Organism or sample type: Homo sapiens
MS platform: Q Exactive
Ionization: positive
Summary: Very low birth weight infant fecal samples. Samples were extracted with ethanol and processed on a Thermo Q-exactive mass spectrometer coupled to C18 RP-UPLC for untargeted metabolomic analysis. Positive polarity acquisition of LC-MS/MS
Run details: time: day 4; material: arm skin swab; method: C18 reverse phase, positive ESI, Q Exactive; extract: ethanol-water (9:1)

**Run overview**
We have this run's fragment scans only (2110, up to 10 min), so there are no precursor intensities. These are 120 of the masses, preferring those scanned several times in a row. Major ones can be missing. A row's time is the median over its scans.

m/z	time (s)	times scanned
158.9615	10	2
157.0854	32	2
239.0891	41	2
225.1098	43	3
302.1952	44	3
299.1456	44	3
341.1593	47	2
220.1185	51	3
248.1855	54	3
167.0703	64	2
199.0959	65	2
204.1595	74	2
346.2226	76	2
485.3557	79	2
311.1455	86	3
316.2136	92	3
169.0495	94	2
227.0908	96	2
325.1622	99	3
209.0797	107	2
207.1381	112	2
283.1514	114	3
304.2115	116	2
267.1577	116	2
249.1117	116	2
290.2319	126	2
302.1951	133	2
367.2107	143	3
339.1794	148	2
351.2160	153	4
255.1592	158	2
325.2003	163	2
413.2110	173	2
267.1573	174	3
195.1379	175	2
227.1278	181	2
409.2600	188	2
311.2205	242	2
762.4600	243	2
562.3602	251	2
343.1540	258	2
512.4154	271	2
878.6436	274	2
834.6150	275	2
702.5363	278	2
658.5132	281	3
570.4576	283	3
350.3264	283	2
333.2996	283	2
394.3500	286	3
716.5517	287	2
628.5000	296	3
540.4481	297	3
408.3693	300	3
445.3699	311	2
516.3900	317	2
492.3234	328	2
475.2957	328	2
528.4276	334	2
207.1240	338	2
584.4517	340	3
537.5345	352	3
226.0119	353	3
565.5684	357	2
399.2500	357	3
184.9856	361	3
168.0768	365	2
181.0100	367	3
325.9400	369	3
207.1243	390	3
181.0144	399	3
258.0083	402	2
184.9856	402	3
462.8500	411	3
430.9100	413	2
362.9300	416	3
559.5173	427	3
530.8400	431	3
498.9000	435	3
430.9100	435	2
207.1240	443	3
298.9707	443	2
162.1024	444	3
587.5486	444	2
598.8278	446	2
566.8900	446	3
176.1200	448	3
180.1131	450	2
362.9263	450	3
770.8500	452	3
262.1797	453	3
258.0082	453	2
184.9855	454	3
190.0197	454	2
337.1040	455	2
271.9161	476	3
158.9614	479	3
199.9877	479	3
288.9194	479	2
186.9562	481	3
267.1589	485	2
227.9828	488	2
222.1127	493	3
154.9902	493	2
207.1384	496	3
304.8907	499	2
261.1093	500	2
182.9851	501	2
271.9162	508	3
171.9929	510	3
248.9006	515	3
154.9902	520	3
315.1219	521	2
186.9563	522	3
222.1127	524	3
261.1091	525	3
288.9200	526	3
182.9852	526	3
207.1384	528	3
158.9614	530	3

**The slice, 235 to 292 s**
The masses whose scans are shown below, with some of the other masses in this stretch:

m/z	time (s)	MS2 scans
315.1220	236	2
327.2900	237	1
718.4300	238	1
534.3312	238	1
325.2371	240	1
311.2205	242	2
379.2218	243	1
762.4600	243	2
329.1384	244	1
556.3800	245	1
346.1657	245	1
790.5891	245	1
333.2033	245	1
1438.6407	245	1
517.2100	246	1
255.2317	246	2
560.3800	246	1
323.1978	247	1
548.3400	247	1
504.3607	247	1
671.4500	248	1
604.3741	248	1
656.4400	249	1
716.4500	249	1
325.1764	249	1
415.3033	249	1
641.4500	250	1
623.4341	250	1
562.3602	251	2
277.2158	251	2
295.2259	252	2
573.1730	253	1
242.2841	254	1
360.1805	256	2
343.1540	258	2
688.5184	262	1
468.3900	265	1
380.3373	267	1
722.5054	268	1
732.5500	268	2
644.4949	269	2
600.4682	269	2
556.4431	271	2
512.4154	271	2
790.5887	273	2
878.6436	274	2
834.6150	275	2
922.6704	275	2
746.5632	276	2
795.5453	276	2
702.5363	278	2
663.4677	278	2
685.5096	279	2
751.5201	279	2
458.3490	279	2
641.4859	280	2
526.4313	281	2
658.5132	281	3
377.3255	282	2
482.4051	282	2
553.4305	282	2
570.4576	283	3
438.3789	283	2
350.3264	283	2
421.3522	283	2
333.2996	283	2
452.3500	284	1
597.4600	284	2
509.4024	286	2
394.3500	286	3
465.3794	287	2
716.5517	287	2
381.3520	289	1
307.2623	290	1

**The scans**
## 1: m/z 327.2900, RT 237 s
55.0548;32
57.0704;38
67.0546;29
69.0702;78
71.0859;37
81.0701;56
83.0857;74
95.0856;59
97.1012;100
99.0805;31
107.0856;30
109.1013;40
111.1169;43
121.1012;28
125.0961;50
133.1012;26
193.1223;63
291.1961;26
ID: Level 3: related to FA 18:2;O, with +C2H6 (+30.0470 Da). Ion C20H39O3+, neutral C20H38O3. Treat the relationship as a lead only.
Peak assignments: 55.0548 C4H7+; 57.0704 C4H9+; 67.0546 C5H7+; 69.0702 C5H9+; 71.0859 C5H11+; 81.0701 C6H9+; 83.0857 C6H11+; 95.0856 C7H11+; 97.1012 C7H13+; 99.0805 C6H11O+; 107.0856 C8H11+; 109.1013 C8H13+; 111.1169 C8H15+; 133.1012 C10H13+

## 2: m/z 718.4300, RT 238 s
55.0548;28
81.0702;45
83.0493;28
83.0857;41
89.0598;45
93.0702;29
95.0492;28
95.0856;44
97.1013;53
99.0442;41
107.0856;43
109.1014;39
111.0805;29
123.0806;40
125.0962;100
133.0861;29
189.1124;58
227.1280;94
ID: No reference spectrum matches. Ranked ion formulas (unconfirmed): C36H65NO11P+, score 0.22. By mass alone: 109.1014 C8H13+, 107.0856 C8H11+, 97.1013 C7H13+, 95.0856 C7H11+, 93.0702 C7H9+, 89.0598 C4H9O2+, 83.0857 C6H11+, 81.0702 C6H9+, 55.0548 C4H7+. Commonly read as 89.0598 (polyethylene glycol unit), though other structures fit.

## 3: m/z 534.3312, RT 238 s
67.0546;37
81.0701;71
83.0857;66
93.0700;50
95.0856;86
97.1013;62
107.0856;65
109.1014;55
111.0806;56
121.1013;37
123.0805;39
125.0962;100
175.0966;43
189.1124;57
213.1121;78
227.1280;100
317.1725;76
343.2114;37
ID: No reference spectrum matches. No formula scored well. By mass alone: 109.1014 C8H13+, 107.0856 C8H11+, 97.1013 C7H13+, 95.0856 C7H11+, 93.0700 C7H9+, 83.0857 C6H11+, 81.0701 C6H9+, 67.0546 C5H7+.

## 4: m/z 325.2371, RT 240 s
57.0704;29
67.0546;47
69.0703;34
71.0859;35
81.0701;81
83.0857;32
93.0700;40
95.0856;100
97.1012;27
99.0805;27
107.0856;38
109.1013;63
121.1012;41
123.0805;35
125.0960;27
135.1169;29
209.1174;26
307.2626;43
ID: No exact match. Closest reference: 8-hydroxy-8-(3-octyloxiran-2-yl)octanoic acid, CCCCCCCCC1OC1C(O)CCCCCCC(=O)O ([M+H-2H2O]+ 279.2319), shifted by +46.0055 (+CH2O2). That gives C19H33O4+. The scaffold is a hypothesis.
Peak assignments: 57.0704 C4H9+; 67.0546 C5H7+; 69.0703 C5H9+; 71.0859 C5H11+; 81.0701 C6H9+; 83.0857 C6H11+; 93.0700 C7H9+; 95.0856 C7H11+; 97.1012 C7H13+; 107.0856 C8H11+; 109.1013 C8H13+; 135.1169 C10H15+ (C9H18O4 lost); 209.1174 C12H17O3+ (C7H16O lost)

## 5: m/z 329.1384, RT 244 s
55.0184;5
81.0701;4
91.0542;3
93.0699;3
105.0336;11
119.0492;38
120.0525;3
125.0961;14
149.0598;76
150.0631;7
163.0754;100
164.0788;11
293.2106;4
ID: Tentatively 2-(2-benzoyloxyethoxy)ethyl 4-methylbenzoate, Cc1ccc(C(=O)OCCOCCOC(=O)c2ccccc2)cc1 (C19H20O5, [M+H]+). Likely class: Benzene and substituted derivatives.
Possible structures for C19H20O5 [M+H]+ (probability): 60% 2-(2-benzoyloxyethoxy)ethyl 4-methylbenzoate, Cc1ccc(C(=O)OCCOCCOC(=O)c2ccccc2)cc1; 40% none of these
Peak assignments: 55.0184 C3H3O+; 105.0336 C7H5O+; 119.0492 C8H7O+; 149.0598 C9H9O2+ (C10H12O3 lost); 163.0754 C10H11O2+ (C9H10O3 lost)

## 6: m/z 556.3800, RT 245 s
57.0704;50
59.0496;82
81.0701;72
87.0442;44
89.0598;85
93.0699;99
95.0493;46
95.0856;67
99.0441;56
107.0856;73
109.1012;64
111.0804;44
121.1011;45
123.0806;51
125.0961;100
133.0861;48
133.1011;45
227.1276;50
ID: Ion formula probably C30H54NO8+. This ion alone may not settle the call.
Peak assignments: 57.0704 C4H9+; 59.0496 C3H7O+; 81.0701 C6H9+; 87.0442 C4H7O2+; 93.0699 C7H9+; 95.0493 C6H7O+; 95.0856 C7H11+; 99.0441 C5H7O2+; 107.0856 C8H11+; 109.1012 C8H13+; 111.0804 C7H11O+; 133.1011 C10H13+; 227.1276 C12H19O4+

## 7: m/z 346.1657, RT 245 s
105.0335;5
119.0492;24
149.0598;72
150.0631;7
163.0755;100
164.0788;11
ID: Appears at about the same time as scan 5, and the two masses fit one molecule, C19H20O5, as [M+H]+ there and [M+NH4]+ here. [M+NH4]+ of C19H20O5; a weak lead is 2-(2-benzoyloxyethoxy)ethyl 4-methylbenzoate, Cc1ccc(C(=O)OCCOCCOC(=O)c2ccccc2)cc1 or something close to it. Likely class: Benzene and substituted derivatives.
Possible structures for C19H20O5 [M+NH4]+ (probability): 39% 2-(2-benzoyloxyethoxy)ethyl 4-methylbenzoate, Cc1ccc(C(=O)OCCOCCOC(=O)c2ccccc2)cc1; 4% Cc1cccc(C(=O)OCCOCCOC(=O)c2ccccc2)c1 (in silico); 57% none of these
Peak assignments: 105.0335 C7H5O+; 119.0492 C8H7O+; 149.0598 C9H9O2+ (C10H15NO3 lost); 163.0755 C10H11O2+ (C9H13NO3 lost)

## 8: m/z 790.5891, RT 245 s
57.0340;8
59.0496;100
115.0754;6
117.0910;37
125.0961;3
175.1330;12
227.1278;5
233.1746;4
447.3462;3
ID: Likely CC(O)COC(C)COC(C)COC(C)COC(C)COC(C)COC(C)COC(C)COC(C)COC(C)COC(C)COC(C)COC(C)CO (C39H80O14, [M+NH4]+). Likely class: Organooxygen compounds.
Possible structures for C39H80O14 [M+NH4]+ (probability): 76% CC(O)COC(C)COC(C)COC(C)COC(C)COC(C)COC(C)COC(C)COC(C)COC(C)COC(C)COC(C)COC(C)CO; 24% none of these
Peak assignments: 57.0340 C3H5O+; 59.0496 C3H7O+; 115.0754 C6H11O2+; 117.0910 C6H13O2+; 175.1330 C9H19O3+; 227.1278 C12H19O4+; 233.1746 C12H25O4+

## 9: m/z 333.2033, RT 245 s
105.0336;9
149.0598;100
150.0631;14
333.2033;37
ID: Ion formula probably C18H30NaO4+. This spectrum alone may not be enough to confirm it.
Peak assignments: 105.0336 C7H5O+; 149.0598 C9H9O2+; 333.2033 C18H30NaO4+ (precursor)

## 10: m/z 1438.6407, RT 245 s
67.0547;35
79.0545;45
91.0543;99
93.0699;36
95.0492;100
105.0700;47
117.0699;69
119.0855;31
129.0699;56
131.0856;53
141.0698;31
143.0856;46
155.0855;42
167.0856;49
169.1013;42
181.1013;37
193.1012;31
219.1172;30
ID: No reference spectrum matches. No formula scored well. By mass alone: 169.1013 C13H13+, 155.0855 C12H11+, 143.0856 C11H11+, 141.0698 C11H9+, 131.0856 C10H11+, 129.0699 C10H9+, 119.0855 C9H11+, 117.0699 C9H9+, 105.0700 C8H9+, 93.0699 C7H9+, 91.0543 C7H7+, 79.0545 C6H7+, 67.0547 C5H7+. Commonly read as 91.0543 (benzyl or tropylium), though other structures fit.

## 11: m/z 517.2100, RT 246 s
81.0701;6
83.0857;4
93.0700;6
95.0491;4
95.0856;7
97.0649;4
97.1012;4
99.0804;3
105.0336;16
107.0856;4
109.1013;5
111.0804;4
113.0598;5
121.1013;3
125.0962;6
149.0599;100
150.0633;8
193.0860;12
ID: Ion formula probably C27H33O10+.
Possible structures for C27H32O10 [M+H]+ (probability): 11% O=C(CCCC(=O)OCCOCCOC(=O)c1ccccc1)OCCOCCOC(=O)c1ccccc1 (in silico); 89% none of these
Peak assignments: 81.0701 C6H9+; 93.0700 C7H9+; 95.0491 C6H7O+; 95.0856 C7H11+; 105.0336 C7H5O+; 107.0856 C8H11+; 109.1013 C8H13+; 113.0598 C6H9O2+; 149.0599 C9H9O2+; 193.0860 C11H13O3+

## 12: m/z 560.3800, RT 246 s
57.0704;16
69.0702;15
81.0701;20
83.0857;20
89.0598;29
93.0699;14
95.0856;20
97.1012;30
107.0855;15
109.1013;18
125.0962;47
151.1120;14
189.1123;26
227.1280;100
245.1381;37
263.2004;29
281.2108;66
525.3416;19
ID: Likely formula C29H50O9 ([M+NH4]+, ion C29H54NO9+). This scan alone may not settle the call.
Peak assignments: 57.0704 C4H9+; 69.0702 C5H9+; 81.0701 C6H9+; 83.0857 C6H11+; 89.0598 C4H9O2+; 93.0699 C7H9+; 95.0856 C7H11+; 97.1012 C7H13+; 107.0855 C8H11+; 109.1013 C8H13+; 151.1120 C10H15O+; 189.1123 C9H17O4+; 227.1280 C12H19O4+; 245.1381 C12H21O5+; 263.2004 C17H27O2+; 281.2108 C17H29O3+; 525.3416 C29H49O8+ (H2O + NH3 lost)

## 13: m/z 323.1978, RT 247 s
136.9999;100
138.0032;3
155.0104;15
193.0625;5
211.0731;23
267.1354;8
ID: Likely butyl 3-dibutoxyphosphorylpropanoate, CCCCOC(=O)CCP(=O)(OCCCC)OCCCC (C15H31O5P, [M+H]+). Likely class: Organic phosphonic acids and derivatives.
Possible structures for C15H31O5P [M+H]+ (probability): 73% butyl 3-dibutoxyphosphorylpropanoate, CCCCOC(=O)CCP(=O)(OCCCC)OCCCC; 27% none of these
Peak assignments: 136.9999 C3H6O4P+ (C12H26O lost); 155.0104 C3H8O5P+ (C12H24 lost); 193.0625 C7H14O4P+ (C8H18O lost); 211.0731 C7H16O5P+ (C8H16 lost); 267.1354 C11H24O5P+ (C4H8 lost)

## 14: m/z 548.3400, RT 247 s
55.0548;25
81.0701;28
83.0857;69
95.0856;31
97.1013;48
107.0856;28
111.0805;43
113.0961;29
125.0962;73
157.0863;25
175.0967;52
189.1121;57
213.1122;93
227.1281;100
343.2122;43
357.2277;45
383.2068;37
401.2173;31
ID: [M+NH4]+ of C27H46O10; a weak lead is CCCCCCCC(=O)OCC(COC(=O)CCC(=O)OC(C)CC(=O)O)OC(=O)CCCCCCC or something close to it.
Peak assignments: 55.0548 C4H7+; 81.0701 C6H9+; 83.0857 C6H11+; 95.0856 C7H11+; 97.1013 C7H13+; 107.0856 C8H11+; 111.0805 C7H11O+; 113.0961 C7H13O+; 157.0863 C8H13O3+; 175.0967 C8H15O4+; 189.1121 C9H17O4+; 213.1122 C11H17O4+; 227.1281 C12H19O4+; 343.2122 C18H31O6+; 357.2277 C19H33O6+ (C8H17NO4 lost); 401.2173 C20H33O8+ (C7H17NO2 lost)

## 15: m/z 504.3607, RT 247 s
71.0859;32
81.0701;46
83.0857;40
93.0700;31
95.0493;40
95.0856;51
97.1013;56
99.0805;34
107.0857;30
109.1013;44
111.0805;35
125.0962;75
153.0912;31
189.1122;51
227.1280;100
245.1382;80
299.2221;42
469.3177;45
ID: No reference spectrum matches. No formula scored well. By mass alone: 109.1013 C8H13+, 107.0857 C8H11+, 97.1013 C7H13+, 95.0856 C7H11+, 93.0700 C7H9+, 83.0857 C6H11+, 81.0701 C6H9+, 71.0859 C5H11+.

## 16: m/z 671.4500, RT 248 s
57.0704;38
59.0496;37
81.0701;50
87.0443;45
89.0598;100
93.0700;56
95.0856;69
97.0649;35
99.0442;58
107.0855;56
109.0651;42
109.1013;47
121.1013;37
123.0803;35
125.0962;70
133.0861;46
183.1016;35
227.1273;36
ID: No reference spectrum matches. Ranked ion formulas (unconfirmed): C40H63O8+, score 0.29. By mass alone: 109.1013 C8H13+, 109.0651 C7H9O+, 107.0855 C8H11+, 95.0856 C7H11+, 93.0700 C7H9+, 89.0598 C4H9O2+, 87.0443 C4H7O2+, 81.0701 C6H9+, 59.0496 C3H7O+, 57.0704 C4H9+. Commonly read as 89.0598 (polyethylene glycol unit), though other structures fit.

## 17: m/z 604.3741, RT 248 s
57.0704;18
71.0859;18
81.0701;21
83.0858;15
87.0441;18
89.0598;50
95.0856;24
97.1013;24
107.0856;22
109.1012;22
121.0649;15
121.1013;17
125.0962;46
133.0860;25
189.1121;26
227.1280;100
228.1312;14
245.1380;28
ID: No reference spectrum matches. No formula scored well. By mass alone: 109.1012 C8H13+, 107.0856 C8H11+, 97.1013 C7H13+, 95.0856 C7H11+, 89.0598 C4H9O2+, 87.0441 C4H7O2+, 83.0858 C6H11+, 81.0701 C6H9+, 71.0859 C5H11+, 57.0704 C4H9+. Commonly read as 89.0598 (polyethylene glycol unit), though other structures fit.

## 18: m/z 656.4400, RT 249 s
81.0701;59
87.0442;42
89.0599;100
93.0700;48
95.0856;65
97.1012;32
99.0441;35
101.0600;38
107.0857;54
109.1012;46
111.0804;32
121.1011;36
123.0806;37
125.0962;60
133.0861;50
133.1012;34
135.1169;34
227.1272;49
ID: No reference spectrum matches. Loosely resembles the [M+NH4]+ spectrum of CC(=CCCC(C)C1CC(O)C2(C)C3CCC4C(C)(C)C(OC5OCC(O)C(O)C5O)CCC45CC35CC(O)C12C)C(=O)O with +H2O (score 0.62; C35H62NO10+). No formula scored well. By mass alone: 135.1169 C10H15+, 133.1012 C10H13+, 109.1012 C8H13+, 107.0857 C8H11+, 101.0600 C5H9O2+, 97.1012 C7H13+, 95.0856 C7H11+, 93.0700 C7H9+, 89.0599 C4H9O2+, 87.0442 C4H7O2+, 81.0701 C6H9+. Commonly read as 89.0599 (polyethylene glycol unit), though other structures fit.

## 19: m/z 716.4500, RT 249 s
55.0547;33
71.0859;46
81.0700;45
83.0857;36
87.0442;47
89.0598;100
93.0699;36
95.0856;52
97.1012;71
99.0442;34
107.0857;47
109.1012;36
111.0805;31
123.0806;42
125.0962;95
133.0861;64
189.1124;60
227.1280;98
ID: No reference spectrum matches. Ranked ion formulas (unconfirmed): C37H67NO10P+, score 0.18. By mass alone: 109.1012 C8H13+, 107.0857 C8H11+, 97.1012 C7H13+, 95.0856 C7H11+, 93.0699 C7H9+, 89.0598 C4H9O2+, 87.0442 C4H7O2+, 83.0857 C6H11+, 81.0700 C6H9+, 71.0859 C5H11+, 55.0547 C4H7+. Commonly read as 89.0598 (polyethylene glycol unit), though other structures fit.

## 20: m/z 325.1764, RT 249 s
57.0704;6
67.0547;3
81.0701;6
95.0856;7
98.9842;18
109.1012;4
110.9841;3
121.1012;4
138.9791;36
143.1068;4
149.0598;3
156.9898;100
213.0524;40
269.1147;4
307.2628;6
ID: Likely formula C14H29O6P ([M+H]+, ion C14H30O6P+).
Peak assignments: 57.0704 C4H9+; 81.0701 C6H9+; 95.0856 C7H11+; 98.9842 H4O4P+; 138.9791 C2H4O5P+ (C12H26O lost); 143.1068 C8H15O2+ (C6H15O4P lost); 156.9898 C2H6O6P+ (C12H24 lost); 213.0524 C6H14O6P+ (C8H16 lost); 269.1147 C10H22O6P+ (C4H8 lost)

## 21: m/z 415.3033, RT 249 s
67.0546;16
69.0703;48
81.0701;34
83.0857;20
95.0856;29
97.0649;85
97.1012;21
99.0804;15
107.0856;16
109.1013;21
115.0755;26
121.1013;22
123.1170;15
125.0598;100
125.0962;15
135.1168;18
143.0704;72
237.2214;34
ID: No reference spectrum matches. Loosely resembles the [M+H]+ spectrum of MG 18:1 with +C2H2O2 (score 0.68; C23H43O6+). Ranked ion formulas (unconfirmed): C23H43O6+, score 0.44. By mass alone: 135.1168 C10H15+, 123.1170 C9H15+, 109.1013 C8H13+, 107.0856 C8H11+, 97.1012 C7H13+, 95.0856 C7H11+, 83.0857 C6H11+, 81.0701 C6H9+, 69.0703 C5H9+, 67.0546 C5H7+.

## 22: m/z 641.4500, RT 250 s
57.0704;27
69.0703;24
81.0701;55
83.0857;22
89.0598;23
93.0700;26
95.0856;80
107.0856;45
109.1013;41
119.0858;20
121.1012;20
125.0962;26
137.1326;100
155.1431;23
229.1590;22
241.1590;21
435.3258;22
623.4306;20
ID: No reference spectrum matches. No formula scored well. By mass alone: 137.1326 C10H17+, 119.0858 C9H11+, 109.1013 C8H13+, 107.0856 C8H11+, 95.0856 C7H11+, 93.0700 C7H9+, 89.0598 C4H9O2+, 83.0857 C6H11+, 81.0701 C6H9+, 69.0703 C5H9+, 57.0704 C4H9+. Commonly read as 89.0598 (polyethylene glycol unit), though other structures fit.

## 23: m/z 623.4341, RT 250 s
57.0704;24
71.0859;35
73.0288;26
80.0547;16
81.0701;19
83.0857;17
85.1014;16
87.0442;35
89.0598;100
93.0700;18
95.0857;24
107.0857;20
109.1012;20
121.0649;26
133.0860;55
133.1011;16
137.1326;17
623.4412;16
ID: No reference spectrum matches. Ranked ion formulas (unconfirmed): C32H63O11+, score 0.09. By mass alone: 137.1326 C10H17+, 133.1011 C10H13+, 109.1012 C8H13+, 107.0857 C8H11+, 95.0857 C7H11+, 93.0700 C7H9+, 89.0598 C4H9O2+, 87.0442 C4H7O2+, 85.1014 C6H13+, 83.0857 C6H11+, 81.0701 C6H9+, 73.0288 C3H5O2+, 71.0859 C5H11+, 57.0704 C4H9+. Commonly read as 89.0598 (polyethylene glycol unit), though other structures fit.

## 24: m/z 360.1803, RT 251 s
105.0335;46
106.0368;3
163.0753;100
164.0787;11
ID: Tentatively Di(propylene glycol) dibenzoate, CC(COCC(C)OC(=O)c1ccccc1)OC(=O)c1ccccc1 (C20H22O5, [M+NH4]+). Likely class: Benzene and substituted derivatives.
Possible structures for C20H22O5 [M+NH4]+ (probability): 63% Di(propylene glycol) dibenzoate, CC(COCC(C)OC(=O)c1ccccc1)OC(=O)c1ccccc1; 14% 2-(2-benzoyloxypropoxy)propyl benzoate, CC(COC(=O)c1ccccc1)OCC(C)OC(=O)c1ccccc1; 6% 2-(1-benzoyloxypropan-2-yloxy)propyl benzoate, CC(COC(=O)c1ccccc1)OC(C)COC(=O)c1ccccc1; 4% 3-(3-benzoyloxypropoxy)propyl benzoate, O=C(OCCCOCCCOC(=O)c1ccccc1)c1ccccc1; 13% none of these
Peak assignments: 105.0335 C7H5O+; 163.0753 C10H11O2+ (C10H15NO3 lost)

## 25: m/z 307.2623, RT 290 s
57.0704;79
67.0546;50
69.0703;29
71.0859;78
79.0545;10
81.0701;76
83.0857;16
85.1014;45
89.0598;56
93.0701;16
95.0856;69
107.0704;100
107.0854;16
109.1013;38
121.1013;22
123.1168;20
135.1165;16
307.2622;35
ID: Ion formula probably C20H35O2+.
Peak assignments: 57.0704 C4H9+; 67.0546 C5H7+; 69.0703 C5H9+; 71.0859 C5H11+; 79.0545 C6H7+; 81.0701 C6H9+; 83.0857 C6H11+; 85.1014 C6H13+; 93.0701 C7H9+; 95.0856 C7H11+; 107.0854 C8H11+; 109.1013 C8H13+ (C12H22O2 lost); 123.1168 C9H15+ (C11H20O2 lost); 135.1165 C10H15+ (C10H20O2 lost); 307.2622 C20H35O2+ (precursor)

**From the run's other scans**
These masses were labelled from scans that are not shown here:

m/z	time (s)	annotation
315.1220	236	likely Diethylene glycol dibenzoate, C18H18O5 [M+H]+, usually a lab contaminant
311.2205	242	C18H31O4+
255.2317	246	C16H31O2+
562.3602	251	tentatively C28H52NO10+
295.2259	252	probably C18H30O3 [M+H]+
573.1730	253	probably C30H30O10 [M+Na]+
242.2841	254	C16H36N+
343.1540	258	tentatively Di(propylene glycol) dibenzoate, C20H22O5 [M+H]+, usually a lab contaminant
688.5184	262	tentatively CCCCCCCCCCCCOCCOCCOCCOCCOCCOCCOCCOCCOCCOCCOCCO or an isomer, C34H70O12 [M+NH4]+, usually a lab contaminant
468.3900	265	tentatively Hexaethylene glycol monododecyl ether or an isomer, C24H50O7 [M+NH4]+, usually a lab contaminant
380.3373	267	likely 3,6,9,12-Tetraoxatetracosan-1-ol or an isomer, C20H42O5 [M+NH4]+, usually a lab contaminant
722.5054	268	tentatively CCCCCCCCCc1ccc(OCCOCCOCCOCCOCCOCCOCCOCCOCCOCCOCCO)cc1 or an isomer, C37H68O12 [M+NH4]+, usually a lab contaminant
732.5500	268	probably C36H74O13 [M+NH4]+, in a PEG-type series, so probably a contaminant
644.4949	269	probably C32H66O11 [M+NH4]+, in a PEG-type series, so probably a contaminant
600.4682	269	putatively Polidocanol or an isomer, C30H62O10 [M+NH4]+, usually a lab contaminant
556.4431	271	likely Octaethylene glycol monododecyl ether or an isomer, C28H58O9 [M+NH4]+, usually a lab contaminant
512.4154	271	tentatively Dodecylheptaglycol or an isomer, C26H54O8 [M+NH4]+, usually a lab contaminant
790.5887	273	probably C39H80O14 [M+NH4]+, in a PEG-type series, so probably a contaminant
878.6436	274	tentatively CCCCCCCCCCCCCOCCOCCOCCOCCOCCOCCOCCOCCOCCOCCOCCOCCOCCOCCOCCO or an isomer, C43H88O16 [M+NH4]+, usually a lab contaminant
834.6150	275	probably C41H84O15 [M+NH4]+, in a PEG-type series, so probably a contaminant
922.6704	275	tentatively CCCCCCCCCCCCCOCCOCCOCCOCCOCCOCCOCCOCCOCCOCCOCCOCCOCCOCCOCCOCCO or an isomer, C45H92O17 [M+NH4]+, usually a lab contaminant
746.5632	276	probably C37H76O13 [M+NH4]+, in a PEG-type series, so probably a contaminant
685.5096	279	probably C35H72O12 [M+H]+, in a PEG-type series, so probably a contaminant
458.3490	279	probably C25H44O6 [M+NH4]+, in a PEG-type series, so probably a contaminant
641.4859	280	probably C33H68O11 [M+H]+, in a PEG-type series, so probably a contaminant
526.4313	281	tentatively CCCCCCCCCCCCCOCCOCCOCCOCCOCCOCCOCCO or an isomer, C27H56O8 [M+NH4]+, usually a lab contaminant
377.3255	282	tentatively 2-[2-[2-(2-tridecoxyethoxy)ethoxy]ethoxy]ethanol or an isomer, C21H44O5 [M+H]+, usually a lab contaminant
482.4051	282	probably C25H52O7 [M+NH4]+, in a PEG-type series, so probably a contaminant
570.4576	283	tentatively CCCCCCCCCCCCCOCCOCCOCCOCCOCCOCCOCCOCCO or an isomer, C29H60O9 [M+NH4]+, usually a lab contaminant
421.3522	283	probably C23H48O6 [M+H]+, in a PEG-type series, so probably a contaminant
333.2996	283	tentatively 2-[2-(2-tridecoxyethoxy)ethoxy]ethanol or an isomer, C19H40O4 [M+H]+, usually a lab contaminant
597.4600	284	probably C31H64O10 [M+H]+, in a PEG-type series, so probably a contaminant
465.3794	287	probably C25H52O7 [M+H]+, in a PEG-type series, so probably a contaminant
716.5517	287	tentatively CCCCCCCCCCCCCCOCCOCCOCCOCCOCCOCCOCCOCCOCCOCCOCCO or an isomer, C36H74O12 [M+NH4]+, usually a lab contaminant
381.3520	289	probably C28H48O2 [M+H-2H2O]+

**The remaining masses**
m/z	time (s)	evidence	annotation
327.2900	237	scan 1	C20H39O3+
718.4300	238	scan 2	not assigned
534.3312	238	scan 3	not assigned
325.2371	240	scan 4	C19H33O4+
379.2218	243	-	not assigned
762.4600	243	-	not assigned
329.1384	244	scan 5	tentatively 2-(2-benzoyloxyethoxy)ethyl 4-methylbenzoate, C19H20O5 [M+H]+, usually a lab contaminant
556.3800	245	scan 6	tentatively C30H54NO8+
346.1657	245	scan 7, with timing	probably [M+NH4]+ of the molecule that gives 329.1384 (tentatively 2-(2-benzoyloxyethoxy)ethyl 4-methylbenzoate), usually a lab contaminant
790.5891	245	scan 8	likely CC(O)COC(C)COC(C)COC(C)COC(C)COC(C)COC(C)COC(C)COC(C)COC(C)COC(C)COC(C)COC(C)CO, C39H80O14 [M+NH4]+, usually a lab contaminant
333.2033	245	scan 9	tentatively C18H30NaO4+
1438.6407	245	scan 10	not assigned
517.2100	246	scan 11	tentatively C27H33O10+
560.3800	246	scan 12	probably C29H50O9 [M+NH4]+
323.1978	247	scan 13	likely butyl 3-dibutoxyphosphorylpropanoate, C15H31O5P [M+H]+, usually a lab contaminant
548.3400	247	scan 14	tentatively CCCCCCCC(=O)OCC(COC(=O)CCC(=O)OC(C)CC(=O)O)OC(=O)CCCCCCC or an isomer, C27H46O10 [M+NH4]+
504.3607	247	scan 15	not assigned
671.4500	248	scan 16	not assigned
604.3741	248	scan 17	not assigned
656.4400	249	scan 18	not assigned
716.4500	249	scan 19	not assigned
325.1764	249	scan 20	probably C14H29O6P [M+H]+
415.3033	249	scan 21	not assigned
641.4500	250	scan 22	not assigned
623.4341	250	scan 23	not assigned
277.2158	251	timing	probably [M+H-H2O]+ of the molecule that gives 295.2259 (C18H30O3)
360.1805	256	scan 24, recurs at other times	tentatively Di(propylene glycol) dibenzoate, C20H22O5 [M+NH4]+, usually a lab contaminant (perhaps background, or a peak's tail)
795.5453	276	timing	probably [M+Na]+ of the molecule that gives 790.5887 (C39H80O14), in a PEG-type series, so probably a contaminant
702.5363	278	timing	probably [M+NH4]+ of the molecule that gives 685.5096 (C35H72O12), in a PEG-type series, so probably a contaminant
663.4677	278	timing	probably [M+Na]+ of the molecule that gives 641.4859 (C33H68O11), in a PEG-type series, so probably a contaminant
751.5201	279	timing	probably [M+Na]+ of the molecule that gives 746.5632 (C37H76O13), in a PEG-type series, so probably a contaminant
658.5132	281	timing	probably [M+NH4]+ of the molecule that gives 641.4859 (C33H68O11), in a PEG-type series, so probably a contaminant
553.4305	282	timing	probably [M+H]+ of the molecule that gives 570.4576 (tentatively CCCCCCCCCCCCCOCCOCCOCCOCCOCCOCCOCCOCCO or an isomer), usually a lab contaminant
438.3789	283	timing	probably [M+NH4]+ of the molecule that gives 421.3522 (C23H48O6), in a PEG-type series, so probably a contaminant
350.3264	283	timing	probably [M+NH4]+ of the molecule that gives 333.2996 (tentatively 2-[2-(2-tridecoxyethoxy)ethoxy]ethanol or an isomer), usually a lab contaminant
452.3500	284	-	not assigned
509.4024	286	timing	probably [M+H]+ of the molecule that gives 526.4313 (tentatively CCCCCCCCCCCCCOCCOCCOCCOCCOCCOCCOCCO or an isomer), usually a lab contaminant
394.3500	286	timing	probably [M+NH4]+ of the molecule that gives 377.3255 (C21H44O5), usually a lab contaminant
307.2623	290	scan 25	tentatively C20H35O2+

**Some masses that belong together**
- At 244 s, 2 masses probably come from one molecule, tentatively 2-(2-benzoyloxyethoxy)ethyl 4-methylbenzoate (C19H20O5), usually a lab contaminant: 329.1384 [M+H]+ and 346.1657 [M+NH4]+.
- At 252 s, 2 masses probably come from one molecule, C18H30O3: 295.2259 [M+H]+ and 277.2158 [M+H-H2O]+.
- At 273 s, 2 masses probably come from one molecule, C39H80O14, in a PEG-type series, so probably a contaminant: 790.5887 [M+NH4]+ and 795.5453 [M+Na]+.
- At 276 s, 2 masses probably come from one molecule, C37H76O13, in a PEG-type series, so probably a contaminant: 746.5632 [M+NH4]+ and 751.5201 [M+Na]+.
- At 279 s, 2 masses probably come from one molecule, C35H72O12, in a PEG-type series, so probably a contaminant: 685.5096 [M+H]+ and 702.5363 [M+NH4]+.
- At 280 s, 3 masses probably come from one molecule, C33H68O11, in a PEG-type series, so probably a contaminant: 641.4859 [M+H]+, 663.4677 [M+Na]+ and 658.5132 [M+NH4]+.
- At 281 s, 2 masses probably come from one molecule, tentatively CCCCCCCCCCCCCOCCOCCOCCOCCOCCOCCOCCO or an isomer (C27H56O8), usually a lab contaminant: 526.4313 [M+NH4]+ and 509.4024 [M+H]+.
- At 282 s, 2 masses probably come from one molecule, tentatively 2-[2-[2-(2-tridecoxyethoxy)ethoxy]ethoxy]ethanol or an isomer (C21H44O5), usually a lab contaminant: 377.3255 [M+H]+ and 394.3500 [M+NH4]+.
- At 283 s, 2 masses probably come from one molecule, tentatively CCCCCCCCCCCCCOCCOCCOCCOCCOCCOCCOCCOCCO or an isomer (C29H60O9), usually a lab contaminant: 570.4576 [M+NH4]+ and 553.4305 [M+H]+.
- At 283 s, 2 masses probably come from one molecule, C23H48O6, in a PEG-type series, so probably a contaminant: 421.3522 [M+H]+ and 438.3789 [M+NH4]+.
- At 283 s, 2 masses probably come from one molecule, tentatively 2-[2-(2-tridecoxyethoxy)ethoxy]ethanol or an isomer (C19H40O4), usually a lab contaminant: 333.2996 [M+H]+ and 350.3264 [M+NH4]+.